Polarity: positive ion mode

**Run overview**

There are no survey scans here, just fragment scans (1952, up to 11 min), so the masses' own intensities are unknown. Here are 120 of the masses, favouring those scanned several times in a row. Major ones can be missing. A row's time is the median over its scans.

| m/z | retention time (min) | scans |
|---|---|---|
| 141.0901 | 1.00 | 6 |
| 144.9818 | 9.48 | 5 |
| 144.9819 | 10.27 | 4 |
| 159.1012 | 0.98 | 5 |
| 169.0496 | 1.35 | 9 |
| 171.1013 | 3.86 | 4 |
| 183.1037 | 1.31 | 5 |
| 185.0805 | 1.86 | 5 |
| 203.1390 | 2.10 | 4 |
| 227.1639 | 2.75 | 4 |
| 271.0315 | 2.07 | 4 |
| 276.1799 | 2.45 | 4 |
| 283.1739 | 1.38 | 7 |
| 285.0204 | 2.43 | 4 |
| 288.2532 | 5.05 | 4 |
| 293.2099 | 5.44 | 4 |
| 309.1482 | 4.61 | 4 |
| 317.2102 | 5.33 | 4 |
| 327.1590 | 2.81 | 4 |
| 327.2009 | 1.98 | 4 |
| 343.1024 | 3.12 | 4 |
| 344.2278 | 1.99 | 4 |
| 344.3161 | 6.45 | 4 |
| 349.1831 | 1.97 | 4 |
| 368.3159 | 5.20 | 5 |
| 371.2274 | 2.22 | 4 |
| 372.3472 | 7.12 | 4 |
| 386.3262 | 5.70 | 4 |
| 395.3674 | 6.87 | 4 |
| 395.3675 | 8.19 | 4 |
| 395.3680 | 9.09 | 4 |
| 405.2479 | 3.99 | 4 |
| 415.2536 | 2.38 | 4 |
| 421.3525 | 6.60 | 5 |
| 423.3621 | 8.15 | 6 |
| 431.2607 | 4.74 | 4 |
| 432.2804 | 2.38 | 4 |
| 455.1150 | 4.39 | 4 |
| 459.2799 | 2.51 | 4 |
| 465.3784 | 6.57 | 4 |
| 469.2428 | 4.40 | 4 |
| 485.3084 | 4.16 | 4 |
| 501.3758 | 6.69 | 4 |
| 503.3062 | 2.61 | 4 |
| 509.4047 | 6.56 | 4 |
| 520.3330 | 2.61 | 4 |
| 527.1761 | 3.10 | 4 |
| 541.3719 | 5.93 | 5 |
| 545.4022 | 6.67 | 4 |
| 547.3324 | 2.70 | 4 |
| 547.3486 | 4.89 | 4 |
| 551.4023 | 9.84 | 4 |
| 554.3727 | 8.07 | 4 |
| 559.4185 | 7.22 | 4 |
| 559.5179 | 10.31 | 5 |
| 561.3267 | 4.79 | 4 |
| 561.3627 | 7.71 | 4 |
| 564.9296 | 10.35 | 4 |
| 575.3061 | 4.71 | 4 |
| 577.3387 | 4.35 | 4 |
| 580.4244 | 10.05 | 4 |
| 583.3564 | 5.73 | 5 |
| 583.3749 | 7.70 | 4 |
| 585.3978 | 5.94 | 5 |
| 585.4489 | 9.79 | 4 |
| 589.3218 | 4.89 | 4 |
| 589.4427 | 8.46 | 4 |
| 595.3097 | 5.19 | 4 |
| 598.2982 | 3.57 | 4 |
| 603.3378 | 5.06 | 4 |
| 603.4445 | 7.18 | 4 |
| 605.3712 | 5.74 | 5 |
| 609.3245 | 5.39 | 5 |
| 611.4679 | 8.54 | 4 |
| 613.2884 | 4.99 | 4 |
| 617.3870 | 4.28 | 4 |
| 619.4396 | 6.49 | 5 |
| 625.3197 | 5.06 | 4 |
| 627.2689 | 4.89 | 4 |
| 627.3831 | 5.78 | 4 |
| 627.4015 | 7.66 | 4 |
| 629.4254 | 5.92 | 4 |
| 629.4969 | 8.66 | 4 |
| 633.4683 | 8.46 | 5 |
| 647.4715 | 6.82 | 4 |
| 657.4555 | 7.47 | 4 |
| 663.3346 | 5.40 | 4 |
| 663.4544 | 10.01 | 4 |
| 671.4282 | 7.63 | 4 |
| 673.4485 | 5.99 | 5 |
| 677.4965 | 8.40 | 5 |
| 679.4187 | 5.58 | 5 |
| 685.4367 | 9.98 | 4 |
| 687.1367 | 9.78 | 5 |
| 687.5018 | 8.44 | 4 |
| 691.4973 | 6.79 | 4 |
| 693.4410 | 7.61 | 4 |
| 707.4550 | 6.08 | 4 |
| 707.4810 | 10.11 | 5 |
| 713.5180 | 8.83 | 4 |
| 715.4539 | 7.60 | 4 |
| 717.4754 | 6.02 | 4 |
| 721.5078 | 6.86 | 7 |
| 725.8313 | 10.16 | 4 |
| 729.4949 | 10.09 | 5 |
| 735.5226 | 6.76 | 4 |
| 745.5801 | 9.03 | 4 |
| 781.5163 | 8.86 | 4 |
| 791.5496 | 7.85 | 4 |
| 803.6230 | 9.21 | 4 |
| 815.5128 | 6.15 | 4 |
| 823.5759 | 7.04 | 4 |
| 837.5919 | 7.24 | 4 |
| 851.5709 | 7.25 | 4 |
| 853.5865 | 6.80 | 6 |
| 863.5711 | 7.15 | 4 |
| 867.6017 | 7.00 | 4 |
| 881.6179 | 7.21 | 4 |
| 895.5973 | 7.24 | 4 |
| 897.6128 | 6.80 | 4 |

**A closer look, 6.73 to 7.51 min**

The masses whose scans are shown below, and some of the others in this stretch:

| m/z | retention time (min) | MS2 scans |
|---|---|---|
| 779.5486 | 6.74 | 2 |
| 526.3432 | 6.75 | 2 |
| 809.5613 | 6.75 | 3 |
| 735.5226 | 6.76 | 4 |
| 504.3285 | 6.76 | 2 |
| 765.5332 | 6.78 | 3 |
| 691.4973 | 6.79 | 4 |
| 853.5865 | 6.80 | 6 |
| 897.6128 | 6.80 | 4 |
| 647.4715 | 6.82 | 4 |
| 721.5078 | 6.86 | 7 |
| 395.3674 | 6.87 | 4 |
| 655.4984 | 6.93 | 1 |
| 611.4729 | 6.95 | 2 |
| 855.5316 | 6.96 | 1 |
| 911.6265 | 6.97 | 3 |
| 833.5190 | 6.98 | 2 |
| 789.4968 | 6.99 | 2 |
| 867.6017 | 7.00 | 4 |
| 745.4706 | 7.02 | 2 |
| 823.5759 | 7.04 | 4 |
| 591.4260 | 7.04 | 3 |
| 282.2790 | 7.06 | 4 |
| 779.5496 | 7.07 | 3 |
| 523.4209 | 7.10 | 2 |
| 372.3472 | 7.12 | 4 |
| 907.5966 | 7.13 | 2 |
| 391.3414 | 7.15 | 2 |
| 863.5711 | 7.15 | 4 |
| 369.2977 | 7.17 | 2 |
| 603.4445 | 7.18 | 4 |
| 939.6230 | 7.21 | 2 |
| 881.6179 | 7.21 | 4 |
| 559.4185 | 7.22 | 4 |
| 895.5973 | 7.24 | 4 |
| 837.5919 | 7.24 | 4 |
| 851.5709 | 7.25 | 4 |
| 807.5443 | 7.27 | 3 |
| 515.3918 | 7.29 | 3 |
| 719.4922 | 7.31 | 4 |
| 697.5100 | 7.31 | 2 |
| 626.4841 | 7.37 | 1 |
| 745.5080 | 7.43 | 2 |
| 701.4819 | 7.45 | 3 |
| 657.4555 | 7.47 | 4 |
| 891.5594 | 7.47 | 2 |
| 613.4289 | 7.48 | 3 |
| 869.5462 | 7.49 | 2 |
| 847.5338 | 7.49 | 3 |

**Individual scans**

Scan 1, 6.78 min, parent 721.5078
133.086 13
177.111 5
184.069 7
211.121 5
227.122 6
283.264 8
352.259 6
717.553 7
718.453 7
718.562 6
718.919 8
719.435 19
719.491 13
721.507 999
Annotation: Ion formula probably C36H74NaO12+. This ion alone may not settle the call.

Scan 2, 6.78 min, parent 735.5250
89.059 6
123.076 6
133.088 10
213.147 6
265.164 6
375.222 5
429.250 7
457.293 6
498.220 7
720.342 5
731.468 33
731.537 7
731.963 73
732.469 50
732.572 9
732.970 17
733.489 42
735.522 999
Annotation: Ion formula probably C37H76NaO12+. This ion alone may not settle the call.

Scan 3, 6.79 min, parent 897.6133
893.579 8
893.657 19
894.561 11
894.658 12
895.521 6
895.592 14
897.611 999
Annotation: Ion formula probably C44H90NaO16+. This ion alone may not settle the call.

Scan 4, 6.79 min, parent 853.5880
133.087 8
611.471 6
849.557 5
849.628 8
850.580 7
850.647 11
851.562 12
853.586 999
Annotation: Ion formula probably C42H86NaO15+. This ion alone may not settle the call.

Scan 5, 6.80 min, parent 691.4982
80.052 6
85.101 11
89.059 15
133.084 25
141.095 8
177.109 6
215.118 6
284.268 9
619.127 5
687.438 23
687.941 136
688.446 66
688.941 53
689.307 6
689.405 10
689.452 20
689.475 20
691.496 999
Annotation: Fragments with one fitting formula: 89.059 C4H9O2+, 85.101 C6H13+. No formula scored well. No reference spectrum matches.

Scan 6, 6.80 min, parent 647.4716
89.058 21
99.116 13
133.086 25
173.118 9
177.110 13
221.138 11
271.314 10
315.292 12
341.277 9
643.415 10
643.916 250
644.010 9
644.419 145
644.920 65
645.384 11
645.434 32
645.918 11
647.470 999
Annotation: Fragments with one fitting formula: 133.086 C6H13O3+, 99.116 C7H15+. No formula scored well. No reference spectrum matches.

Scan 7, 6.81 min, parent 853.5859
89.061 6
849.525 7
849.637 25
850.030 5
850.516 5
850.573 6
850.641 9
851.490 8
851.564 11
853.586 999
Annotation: Ion formula probably C42H86NaO15+. This ion alone may not settle the call.

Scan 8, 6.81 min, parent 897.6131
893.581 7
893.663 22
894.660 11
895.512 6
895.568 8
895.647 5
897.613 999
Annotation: Ion formula probably C44H90NaO16+. This ion alone may not settle the call.

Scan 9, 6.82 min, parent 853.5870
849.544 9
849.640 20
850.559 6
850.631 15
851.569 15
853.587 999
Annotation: Ion formula probably C42H86NaO15+. This ion alone may not settle the call.

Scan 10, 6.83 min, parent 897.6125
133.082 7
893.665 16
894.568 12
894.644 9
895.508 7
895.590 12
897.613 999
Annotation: Ion formula probably C44H90NaO16+. This ion alone may not settle the call.

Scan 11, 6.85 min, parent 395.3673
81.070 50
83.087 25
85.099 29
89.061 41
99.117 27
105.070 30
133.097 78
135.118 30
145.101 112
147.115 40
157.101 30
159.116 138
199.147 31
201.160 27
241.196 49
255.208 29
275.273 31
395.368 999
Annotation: Ion C29H47+, likely [M+H-2H2O]+ of C29H50O2; structure open.

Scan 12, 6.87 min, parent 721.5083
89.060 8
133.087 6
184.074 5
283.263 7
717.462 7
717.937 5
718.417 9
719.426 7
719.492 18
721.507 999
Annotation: Ion formula probably C36H74NaO12+. This ion alone may not settle the call.

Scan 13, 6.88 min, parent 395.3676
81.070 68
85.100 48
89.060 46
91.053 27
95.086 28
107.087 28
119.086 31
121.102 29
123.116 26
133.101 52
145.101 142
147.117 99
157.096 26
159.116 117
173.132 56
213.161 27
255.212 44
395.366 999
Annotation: Ion formula probably C29H47+. (p = 0.88). Likely class: Steroids and steroid derivatives.
Peak formulas, by exact mass: 395.366 C29H47+ (precursor) | 173.132 C13H17+ | 159.116 C12H15+ | 147.117 C11H15+ | 145.101 C11H13+ | 133.101 C10H13+ | 123.116 C9H15+ | 119.086 C9H11+ | 95.086 C7H11+ | 91.053 C7H7+ | 81.070 C6H9+
Chance of each structure: 0.19 Ikshusterol, CCC(CCC(C)C1CCC2C3C(O)C=C4CC(O)CCC4(C)C3CCC12C)C(C)C as [M+H-2H2O]+ | 0.04 Stigmast-4-ene-3,6-diol, CCC(CCC(C)C1CCC2C3CC(O)C4=CC(O)CCC4(C)C3CCC12C)C(C)C as [M+H-2H2O]+ | 0.04 CCC(CCC(C)C1CCC2C3C=CC4=CC=CCC4(C)C3CCC12C)C(C)C as [M+H]+ | 0.73 other

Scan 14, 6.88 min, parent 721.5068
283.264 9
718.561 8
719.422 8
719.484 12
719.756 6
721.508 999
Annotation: Ion formula probably C36H74NaO12+. This ion alone may not settle the call.

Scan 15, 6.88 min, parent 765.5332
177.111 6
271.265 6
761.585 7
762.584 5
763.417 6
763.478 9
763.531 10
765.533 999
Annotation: Ion formula probably C38H78NaO13+. This ion alone may not settle the call.

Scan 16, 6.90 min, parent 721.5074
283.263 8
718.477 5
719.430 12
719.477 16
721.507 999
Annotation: Ion formula probably C36H74NaO12+. This ion alone may not settle the call.

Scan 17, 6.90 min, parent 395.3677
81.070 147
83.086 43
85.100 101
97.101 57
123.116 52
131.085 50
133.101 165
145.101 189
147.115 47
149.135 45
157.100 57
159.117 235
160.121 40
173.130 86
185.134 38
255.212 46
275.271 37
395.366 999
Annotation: Ion formula probably C29H47+. (p = 0.88).
Peak formulas, by exact mass: 395.366 C29H47+ (precursor) | 159.117 C12H15+ | 145.101 C11H13+ | 133.101 C10H13+ | 131.085 C10H11+ | 123.116 C9H15+ | 97.101 C7H13+ | 85.100 C6H13+ | 83.086 C6H11+ | 81.070 C6H9+
Chance of each structure: 0.19 Ikshusterol, CCC(CCC(C)C1CCC2C3C(O)C=C4CC(O)CCC4(C)C3CCC12C)C(C)C as [M+H-2H2O]+ | 0.04 Stigmast-4-ene-3,6-diol, CCC(CCC(C)C1CCC2C3CC(O)C4=CC(O)CCC4(C)C3CCC12C)C(C)C as [M+H-2H2O]+ | 0.04 CCC(CCC(C)C1CCC2C3C=CC4=CC=CCC4(C)C3CCC12C)C(C)C as [M+H]+ | 0.73 other

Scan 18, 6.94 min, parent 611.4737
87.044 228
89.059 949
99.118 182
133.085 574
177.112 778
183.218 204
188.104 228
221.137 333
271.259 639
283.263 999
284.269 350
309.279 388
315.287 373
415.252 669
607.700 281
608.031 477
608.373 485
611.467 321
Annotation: Ion C32H67O10+, likely [M+H]+ of C32H66O10; structure open. A better scan would help confirm this. (p = 0.80).
Peak formulas, by exact mass: 611.467 C32H67O10+ (precursor) | 415.252 C18H39O10+ | 315.287 C19H39O3+ | 309.279 C20H37O2+ | 283.263 C18H35O2+ | 221.137 C10H21O5+ | 177.112 C8H17O4+ | 133.085 C6H13O3+ | 89.059 C4H9O2+ | 87.044 C4H7O2+
Chance of each structure for C32H66O10 [M+H]+: 0.15 CCCCCCCCCCCCCCOCCOCCOCCOCCOCCOCCOCCOCCOCCO | 0.85 other

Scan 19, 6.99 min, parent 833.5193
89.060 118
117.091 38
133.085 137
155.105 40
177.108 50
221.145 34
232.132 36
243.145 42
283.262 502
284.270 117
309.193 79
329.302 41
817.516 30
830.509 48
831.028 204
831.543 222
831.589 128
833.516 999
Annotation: Fragments with one fitting formula: 117.091 C6H13O2+, 89.060 C4H9O2+. No formula scored well. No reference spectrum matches.

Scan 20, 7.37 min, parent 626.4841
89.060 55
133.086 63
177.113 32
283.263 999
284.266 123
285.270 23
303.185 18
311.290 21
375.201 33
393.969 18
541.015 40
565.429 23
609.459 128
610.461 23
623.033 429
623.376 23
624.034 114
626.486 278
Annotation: [M+NH4]+ of C32H64O10; a weak lead is CCCCCCCCCCCCCCCC(=O)OCCOCCOCCOCCOCCOCCOCCOCCO or something close to it. (p = 0.70). Likely class: Fatty Acyls.
Peak formulas, by exact mass: 626.486 C32H68NO10+ (precursor) | 609.459 C32H65O10+ loss of NH3 | 283.263 C18H35O2+ | 133.086 C6H13O3+ | 89.060 C4H9O2+

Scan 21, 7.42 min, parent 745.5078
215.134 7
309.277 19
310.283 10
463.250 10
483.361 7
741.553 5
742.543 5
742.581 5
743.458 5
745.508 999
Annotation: Ion formula probably C38H74NaO12+.

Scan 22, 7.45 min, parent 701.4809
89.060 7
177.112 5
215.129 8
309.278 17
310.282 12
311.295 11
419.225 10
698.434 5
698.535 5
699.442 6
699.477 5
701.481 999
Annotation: [M+Na]+ of C36H70O11; a weak lead is CCCCCCCCC=CCCCCCCCC(=O)OCCOCCOCCOCCOCCOCCOCCOCCOCCO or something close to it. (p = 0.52).
Peak formulas, by exact mass: 311.295 C20H39O2+ | 309.278 C20H37O2+ | 177.112 C8H17O4+ | 89.060 C4H9O2+

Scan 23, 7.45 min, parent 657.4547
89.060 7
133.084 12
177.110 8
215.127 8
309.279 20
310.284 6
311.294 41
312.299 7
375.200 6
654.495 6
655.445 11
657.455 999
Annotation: [M+Na]+ of C34H66O10; a weak lead is CCCCCCCCC=CCCCCCCCC(=O)OCCOCCOCCOCCOCCOCCOCCOCCO or something close to it. (p = 0.66).
Peak formulas, by exact mass: 657.455 C34H66NaO10+ (precursor) | 375.200 C18H31O8+ | 311.294 C20H39O2+ | 309.279 C20H37O2+ | 215.127 C11H19O4+

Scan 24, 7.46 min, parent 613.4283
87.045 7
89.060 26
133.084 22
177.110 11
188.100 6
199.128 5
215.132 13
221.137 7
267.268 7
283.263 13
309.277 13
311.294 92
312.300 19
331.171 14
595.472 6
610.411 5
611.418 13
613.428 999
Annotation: Ion C32H62NaO9+, likely [M+Na]+ of C32H62O9; structure open. A better scan would help confirm this. (p = 0.89).
Peak formulas, by exact mass: 613.428 C32H62NaO9+ (precursor) | 331.171 C14H28NaO7+ | 311.294 C20H39O2+ | 283.263 C18H35O2+ | 267.268 C18H35O+
Chance of each structure for C32H62O9 [M+Na]+: 0.13 CCCCCCCCC=CCCCCCCCC(=O)OCCOCCOCCOCCOCCOCCOCCO (in silico) | 0.87 other

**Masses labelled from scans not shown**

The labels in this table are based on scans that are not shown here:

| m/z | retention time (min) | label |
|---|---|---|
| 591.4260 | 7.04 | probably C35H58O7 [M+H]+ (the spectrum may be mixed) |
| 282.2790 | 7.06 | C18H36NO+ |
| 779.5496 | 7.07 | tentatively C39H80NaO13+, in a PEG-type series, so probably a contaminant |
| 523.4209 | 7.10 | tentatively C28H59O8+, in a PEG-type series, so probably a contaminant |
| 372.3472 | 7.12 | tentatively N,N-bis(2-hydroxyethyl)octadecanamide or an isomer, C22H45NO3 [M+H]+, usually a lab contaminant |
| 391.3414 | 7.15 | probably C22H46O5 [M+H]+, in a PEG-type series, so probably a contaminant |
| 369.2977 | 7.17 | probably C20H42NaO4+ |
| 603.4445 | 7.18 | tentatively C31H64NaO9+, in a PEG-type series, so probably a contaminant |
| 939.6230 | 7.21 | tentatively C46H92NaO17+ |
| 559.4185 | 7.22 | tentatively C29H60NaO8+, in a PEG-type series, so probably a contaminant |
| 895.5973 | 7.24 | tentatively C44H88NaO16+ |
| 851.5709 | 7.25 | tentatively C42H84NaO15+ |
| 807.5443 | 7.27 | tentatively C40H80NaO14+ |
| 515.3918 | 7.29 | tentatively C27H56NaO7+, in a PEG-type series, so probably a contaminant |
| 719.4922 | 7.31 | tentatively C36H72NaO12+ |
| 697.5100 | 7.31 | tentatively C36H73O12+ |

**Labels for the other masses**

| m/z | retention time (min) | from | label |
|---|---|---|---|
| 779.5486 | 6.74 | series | probably an ethoxylated polymer, one of a series with steps of C2H4O |
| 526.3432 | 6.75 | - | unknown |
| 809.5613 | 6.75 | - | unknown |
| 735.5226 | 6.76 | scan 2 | tentatively C37H76NaO12+, in a PEG-type series, so probably a contaminant |
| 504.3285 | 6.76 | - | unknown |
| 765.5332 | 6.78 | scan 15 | tentatively C38H78NaO13+ |
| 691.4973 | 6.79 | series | probably an ethoxylated polymer, one of a series with steps of C2H4O |
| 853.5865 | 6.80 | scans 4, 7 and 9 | tentatively C42H86NaO15+ |
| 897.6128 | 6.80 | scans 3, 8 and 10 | tentatively C44H90NaO16+ |
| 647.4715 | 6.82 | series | probably an ethoxylated polymer, one of a series with steps of C2H4O |
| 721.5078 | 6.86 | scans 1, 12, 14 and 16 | tentatively C36H74NaO12+ |
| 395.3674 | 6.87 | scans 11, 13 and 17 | probably C29H50O2 [M+H-2H2O]+ |
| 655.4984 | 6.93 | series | probably an ethoxylated polymer, one of a series with steps of C2H4O |
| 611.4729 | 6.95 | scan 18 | probably C32H66O10 [M+H]+, in a PEG-type series, so probably a contaminant |
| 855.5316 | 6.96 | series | probably an ethoxylated polymer, one of a series with steps of C2H4O |
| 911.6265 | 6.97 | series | probably an ethoxylated polymer, one of a series with steps of C2H4O |
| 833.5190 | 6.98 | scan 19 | unknown |
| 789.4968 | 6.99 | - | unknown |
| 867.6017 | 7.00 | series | probably an ethoxylated polymer, one of a series with steps of C2H4O |
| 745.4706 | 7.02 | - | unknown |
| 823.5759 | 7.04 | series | probably an ethoxylated polymer, one of a series with steps of C2H4O |
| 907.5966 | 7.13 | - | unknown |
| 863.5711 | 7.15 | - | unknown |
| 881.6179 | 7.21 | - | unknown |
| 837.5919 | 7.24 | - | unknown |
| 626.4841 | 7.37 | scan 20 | tentatively CCCCCCCCCCCCCCCC(=O)OCCOCCOCCOCCOCCOCCOCCOCCO or an isomer, C32H64O10 [M+NH4]+, usually a lab contaminant |
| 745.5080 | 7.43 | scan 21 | tentatively C38H74NaO12+ |
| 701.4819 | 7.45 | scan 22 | tentatively CCCCCCCCC=CCCCCCCCC(=O)OCCOCCOCCOCCOCCOCCOCCOCCOCCO or an isomer, C36H70O11 [M+Na]+, usually a lab contaminant |
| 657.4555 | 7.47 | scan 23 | tentatively CCCCCCCCC=CCCCCCCCC(=O)OCCOCCOCCOCCOCCOCCOCCOCCO or an isomer, C34H66O10 [M+Na]+, usually a lab contaminant |
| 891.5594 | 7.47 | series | probably an ethoxylated polymer, one of a series with steps of C2H4O |
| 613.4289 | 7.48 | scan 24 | probably C32H62O9 [M+Na]+ |
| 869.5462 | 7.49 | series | probably an ethoxylated polymer, one of a series with steps of C2H4O |
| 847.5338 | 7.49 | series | probably an ethoxylated polymer, one of a series with steps of C2H4O |